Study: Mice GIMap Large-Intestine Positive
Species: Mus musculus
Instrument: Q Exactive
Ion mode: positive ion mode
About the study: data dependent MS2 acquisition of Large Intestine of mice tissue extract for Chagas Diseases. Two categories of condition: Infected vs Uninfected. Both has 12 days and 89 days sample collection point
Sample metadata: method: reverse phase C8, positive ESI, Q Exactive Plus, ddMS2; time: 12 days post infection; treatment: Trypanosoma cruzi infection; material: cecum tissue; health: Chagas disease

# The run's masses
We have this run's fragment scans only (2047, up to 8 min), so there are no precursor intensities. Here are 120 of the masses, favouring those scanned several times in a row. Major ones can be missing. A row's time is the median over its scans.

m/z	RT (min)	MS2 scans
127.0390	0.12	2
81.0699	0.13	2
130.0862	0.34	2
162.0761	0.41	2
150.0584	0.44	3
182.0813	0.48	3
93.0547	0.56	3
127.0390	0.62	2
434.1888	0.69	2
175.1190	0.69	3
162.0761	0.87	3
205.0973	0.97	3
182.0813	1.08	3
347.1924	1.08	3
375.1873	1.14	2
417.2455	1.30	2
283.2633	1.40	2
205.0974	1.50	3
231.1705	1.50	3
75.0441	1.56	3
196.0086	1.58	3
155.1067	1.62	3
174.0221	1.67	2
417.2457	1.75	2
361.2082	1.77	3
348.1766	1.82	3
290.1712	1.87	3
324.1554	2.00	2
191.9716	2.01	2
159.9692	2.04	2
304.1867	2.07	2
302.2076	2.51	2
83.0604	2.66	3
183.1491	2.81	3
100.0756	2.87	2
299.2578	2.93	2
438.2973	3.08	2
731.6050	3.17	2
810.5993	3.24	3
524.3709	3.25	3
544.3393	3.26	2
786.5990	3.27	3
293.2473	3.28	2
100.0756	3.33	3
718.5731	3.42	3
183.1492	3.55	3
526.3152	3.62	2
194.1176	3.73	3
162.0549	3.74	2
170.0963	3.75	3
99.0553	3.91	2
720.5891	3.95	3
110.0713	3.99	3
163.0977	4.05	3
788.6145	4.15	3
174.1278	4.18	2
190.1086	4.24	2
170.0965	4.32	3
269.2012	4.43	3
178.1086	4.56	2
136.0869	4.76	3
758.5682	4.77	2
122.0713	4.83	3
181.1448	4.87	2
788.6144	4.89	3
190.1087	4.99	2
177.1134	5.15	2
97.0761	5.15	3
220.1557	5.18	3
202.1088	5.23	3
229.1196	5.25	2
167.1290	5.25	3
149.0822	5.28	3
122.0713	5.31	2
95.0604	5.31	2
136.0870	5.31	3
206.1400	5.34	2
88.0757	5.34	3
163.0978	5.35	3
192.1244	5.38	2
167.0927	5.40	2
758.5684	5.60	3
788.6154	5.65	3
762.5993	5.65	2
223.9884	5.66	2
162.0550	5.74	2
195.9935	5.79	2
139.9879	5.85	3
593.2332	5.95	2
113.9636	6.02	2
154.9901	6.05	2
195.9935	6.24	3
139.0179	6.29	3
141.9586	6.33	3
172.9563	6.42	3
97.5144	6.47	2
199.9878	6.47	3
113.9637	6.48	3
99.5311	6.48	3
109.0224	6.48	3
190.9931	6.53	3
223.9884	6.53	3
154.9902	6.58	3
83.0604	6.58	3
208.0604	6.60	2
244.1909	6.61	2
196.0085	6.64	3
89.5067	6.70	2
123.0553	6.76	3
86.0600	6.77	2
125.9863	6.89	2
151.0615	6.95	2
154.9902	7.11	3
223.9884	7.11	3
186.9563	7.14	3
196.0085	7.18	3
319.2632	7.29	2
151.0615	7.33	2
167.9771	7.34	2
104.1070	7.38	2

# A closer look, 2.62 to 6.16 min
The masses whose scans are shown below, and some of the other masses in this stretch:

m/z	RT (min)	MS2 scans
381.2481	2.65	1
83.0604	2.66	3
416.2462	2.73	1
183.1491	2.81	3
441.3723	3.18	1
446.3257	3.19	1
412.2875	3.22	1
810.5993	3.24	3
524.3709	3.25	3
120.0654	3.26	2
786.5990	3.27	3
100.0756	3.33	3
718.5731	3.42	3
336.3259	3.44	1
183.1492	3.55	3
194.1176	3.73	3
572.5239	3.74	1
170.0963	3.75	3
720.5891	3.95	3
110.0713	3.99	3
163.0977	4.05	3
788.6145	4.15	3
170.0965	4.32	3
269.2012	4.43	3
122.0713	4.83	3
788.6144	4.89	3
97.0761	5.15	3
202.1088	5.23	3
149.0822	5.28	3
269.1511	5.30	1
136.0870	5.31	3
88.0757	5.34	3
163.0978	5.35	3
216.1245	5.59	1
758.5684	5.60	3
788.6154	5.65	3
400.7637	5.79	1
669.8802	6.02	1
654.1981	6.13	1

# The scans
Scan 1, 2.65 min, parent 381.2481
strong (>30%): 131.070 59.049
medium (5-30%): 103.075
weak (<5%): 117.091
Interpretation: C18H37O8+; most likely C18H36O8 as [M+H]+. No structure assigned. Estimated probability 0.96. Class: Organooxygen compounds.
Structure candidates for C18H36O8 [M+H]+, most likely first:
  CC(O)COC(C)COC(C)COC(C)COC(C)COC(C)C(=O)O (in silico): 18%
  CC(O)COC(C)COC(C)COC(C)C(=O)OC(C)COC(C)CO: 5%
  CC(O)COC(C)COC(C)COC(C)COC(C)COCCC(=O)O: 3%
  something else: 74%
Peak assignments:
  m/z 59.049 C3H7O+
  m/z 103.075 C5H11O2+
  m/z 131.070 C6H11O3+

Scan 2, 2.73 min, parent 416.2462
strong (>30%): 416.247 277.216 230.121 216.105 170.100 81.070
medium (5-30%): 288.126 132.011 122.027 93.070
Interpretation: C21H38NO5S+; most likely C21H37NO5S as [M+H]+. No structure assigned. Estimated probability 0.82.
Peak assignments:
  m/z 81.070 C6H9+
  m/z 93.070 C7H9+
  m/z 122.027 C3H8NO2S+
  m/z 132.011 C4H6NO2S+
  m/z 170.100 C9H16NS+
  m/z 216.105 C10H18NO2S+
  m/z 230.121 C11H20NO2S+ loss of C10H18O3
  m/z 277.216 C18H29O2+ loss of C3H9NO3S
  m/z 288.126 C13H22NO4S+ loss of C8H16O
  m/z 416.247 precursor

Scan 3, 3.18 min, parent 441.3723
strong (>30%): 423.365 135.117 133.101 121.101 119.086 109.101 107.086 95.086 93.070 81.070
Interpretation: Level 4: C30H49O2+.
Peak assignments:
  m/z 81.070 C6H9+
  m/z 93.070 C7H9+
  m/z 95.086 C7H11+
  m/z 107.086 C8H11+
  m/z 109.101 C8H13+
  m/z 119.086 C9H11+
  m/z 121.101 C9H13+
  m/z 133.101 C10H13+
  m/z 135.117 C10H15+

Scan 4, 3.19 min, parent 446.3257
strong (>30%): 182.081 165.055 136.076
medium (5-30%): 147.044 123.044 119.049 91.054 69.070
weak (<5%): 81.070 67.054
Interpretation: Ion formula C27H44NO4+; adduct and structure open. Estimated probability 1.00. Class: Carboxylic acids and derivatives.
Peak assignments:
  m/z 67.054 C5H7+
  m/z 69.070 C5H9+
  m/z 81.070 C6H9+
  m/z 91.054 C7H7+
  m/z 119.049 C8H7O+
  m/z 123.044 C7H7O2+
  m/z 136.076 C8H10NO+
  m/z 147.044 C9H7O2+
  m/z 165.055 C9H9O3+
  m/z 182.081 C9H12NO3+

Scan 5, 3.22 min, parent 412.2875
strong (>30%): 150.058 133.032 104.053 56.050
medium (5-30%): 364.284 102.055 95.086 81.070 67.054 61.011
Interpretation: FA 18:2 amide of methionine, C23H41NO3S, [M+H]+ (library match). Belongs to N-acyl amide.
Peak assignments:
  m/z 56.050 C3H6N+
  m/z 61.011 C2H5S+
  m/z 67.054 C5H7+
  m/z 81.070 C6H9+
  m/z 95.086 C7H11+
  m/z 102.055 C4H8NO2+
  m/z 104.053 C4H10NS+
  m/z 133.032 C5H9O2S+
  m/z 150.058 C5H12NO2S+
  m/z 364.284 C22H38NO3+ loss of CH4S

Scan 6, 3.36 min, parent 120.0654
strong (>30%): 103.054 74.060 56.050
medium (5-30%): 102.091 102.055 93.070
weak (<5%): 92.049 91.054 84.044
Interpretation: C4H10NO3+; most likely C4H9NO3 as [M+H]+. No structure assigned. Estimated probability 0.96. Class: Carboxylic acids and derivatives.
Structure candidates for C4H9NO3 [M+H]+, most likely first:
  threonine, CC(O)C(N)C(=O)O: 15%
  something else: 85%
Peak assignments:
  m/z 56.050 C3H6N+ loss of CH2O2 + H2O
  m/z 74.060 C3H8NO+ loss of CH2O2
  m/z 102.055 C4H8NO2+ loss of H2O

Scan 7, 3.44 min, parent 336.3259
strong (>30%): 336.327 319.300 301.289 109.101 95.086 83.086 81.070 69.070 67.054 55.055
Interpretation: Ion formula C22H42NO+; adduct and structure open. Estimated probability 0.99.
Peak assignments:
  m/z 55.055 C4H7+
  m/z 67.054 C5H7+
  m/z 69.070 C5H9+
  m/z 81.070 C6H9+
  m/z 83.086 C6H11+
  m/z 95.086 C7H11+
  m/z 109.101 C8H13+
  m/z 301.289 C22H37+ loss of H2O + NH3
  m/z 319.300 C22H39O+ loss of NH3
  m/z 336.327 precursor

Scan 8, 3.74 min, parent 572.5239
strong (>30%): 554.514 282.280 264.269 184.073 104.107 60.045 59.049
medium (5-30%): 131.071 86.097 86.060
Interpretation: C34H70NO5+ fits the precursor's mass; [M+H]+ of C34H69NO5. Structure not assigned.
Peak assignments:
  m/z 59.049 C3H7O+
  m/z 60.045 C2H6NO+
  m/z 86.060 C4H8NO+
  m/z 86.097 C5H12N+
  m/z 104.107 C5H14NO+
  m/z 131.071 C6H11O3+
  m/z 264.269 C18H34N+
  m/z 282.280 C18H36NO+
  m/z 554.514 C34H68NO4+ loss of H2O

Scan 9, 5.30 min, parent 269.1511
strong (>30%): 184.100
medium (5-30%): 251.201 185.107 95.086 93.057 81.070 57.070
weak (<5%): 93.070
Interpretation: Small ions: 95.086 C7H11+, 81.070 C6H9+, 57.070 C4H9+.

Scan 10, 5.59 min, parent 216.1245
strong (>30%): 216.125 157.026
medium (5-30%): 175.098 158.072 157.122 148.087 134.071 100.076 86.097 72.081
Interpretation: Ion formula probably C11H14N5+. Estimated probability 0.56.
Peak assignments:
  m/z 72.081 C4H10N+ loss of C7H4N4
  m/z 134.071 C7H8N3+ loss of C4H6N2
  m/z 148.087 C8H10N3+ loss of C3H4N2
  m/z 158.072 C9H8N3+ loss of C2H6N2
  m/z 175.098 C9H11N4+ loss of C2H3N
  m/z 216.125 precursor

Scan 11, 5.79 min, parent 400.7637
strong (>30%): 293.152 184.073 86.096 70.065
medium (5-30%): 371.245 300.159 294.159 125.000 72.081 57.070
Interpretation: Small ions: 86.096 C5H12N+, 72.081 C4H10N+, 70.065 C4H8N+, 57.070 C4H9+. Commonly read as 70.065 (proline immonium), though other structures fit.

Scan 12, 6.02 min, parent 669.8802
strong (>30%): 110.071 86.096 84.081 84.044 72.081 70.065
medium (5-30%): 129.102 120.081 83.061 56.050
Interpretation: Small ions: 129.102 C6H13N2O+, 120.081 C8H10N+, 110.071 C5H8N3+, 86.096 C5H12N+, 84.081 C5H10N+, 84.044 C4H6NO+, 83.061 C4H7N2+, 72.081 C4H10N+, 70.065 C4H8N+, 56.050 C3H6N+. Commonly read as 110.071 (histidine immonium), 86.096 (leucine or isoleucine immonium), 84.081 (lysine or pipecolate immonium), though other structures fit.

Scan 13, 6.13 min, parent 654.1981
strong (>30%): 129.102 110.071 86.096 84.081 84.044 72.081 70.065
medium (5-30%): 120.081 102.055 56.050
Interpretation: Small ions: 120.081 C8H10N+, 110.071 C5H8N3+, 102.055 C4H8NO2+, 86.096 C5H12N+, 84.081 C5H10N+, 84.044 C4H6NO+, 72.081 C4H10N+, 70.065 C4H8N+, 56.050 C3H6N+. Commonly read as 120.081 (phenylalanine immonium), 110.071 (histidine immonium), 86.096 (leucine or isoleucine immonium), though other structures fit. Candidate ion formulas, none certain: C24H36N3O18+ 0.23.

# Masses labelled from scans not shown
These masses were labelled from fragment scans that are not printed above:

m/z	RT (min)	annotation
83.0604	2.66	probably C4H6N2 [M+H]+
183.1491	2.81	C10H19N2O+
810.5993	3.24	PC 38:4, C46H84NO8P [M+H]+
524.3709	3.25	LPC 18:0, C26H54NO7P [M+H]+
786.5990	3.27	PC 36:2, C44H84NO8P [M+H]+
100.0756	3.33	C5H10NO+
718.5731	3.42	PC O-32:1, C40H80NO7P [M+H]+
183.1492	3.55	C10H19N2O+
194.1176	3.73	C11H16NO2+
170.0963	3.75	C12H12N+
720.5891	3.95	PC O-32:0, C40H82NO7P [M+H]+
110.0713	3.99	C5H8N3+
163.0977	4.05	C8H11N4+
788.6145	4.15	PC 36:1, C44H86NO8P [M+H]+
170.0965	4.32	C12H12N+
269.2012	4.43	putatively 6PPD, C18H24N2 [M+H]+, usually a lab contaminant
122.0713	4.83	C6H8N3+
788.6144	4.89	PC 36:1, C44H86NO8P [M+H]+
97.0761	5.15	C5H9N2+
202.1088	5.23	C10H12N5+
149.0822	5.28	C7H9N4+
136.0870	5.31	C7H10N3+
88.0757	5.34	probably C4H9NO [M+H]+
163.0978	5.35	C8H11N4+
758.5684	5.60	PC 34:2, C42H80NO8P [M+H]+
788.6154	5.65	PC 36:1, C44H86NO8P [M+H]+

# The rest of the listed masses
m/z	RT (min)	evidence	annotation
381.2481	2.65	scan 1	probably C18H36O8 [M+H]+
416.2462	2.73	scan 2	probably C21H37NO5S [M+H]+
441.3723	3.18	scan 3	C30H49O2+
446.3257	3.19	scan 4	C27H44NO4+
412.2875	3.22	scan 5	putatively FA 18:2 amide of methionine, C23H41NO3S [M+H]+
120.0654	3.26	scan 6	probably C4H9NO3 [M+H]+
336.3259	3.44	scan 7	C22H42NO+
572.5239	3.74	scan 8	probably C34H69NO5 [M+H]+
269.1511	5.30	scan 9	unknown
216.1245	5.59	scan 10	tentatively C11H14N5+
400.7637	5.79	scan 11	unknown
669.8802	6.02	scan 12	unknown
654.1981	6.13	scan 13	unknown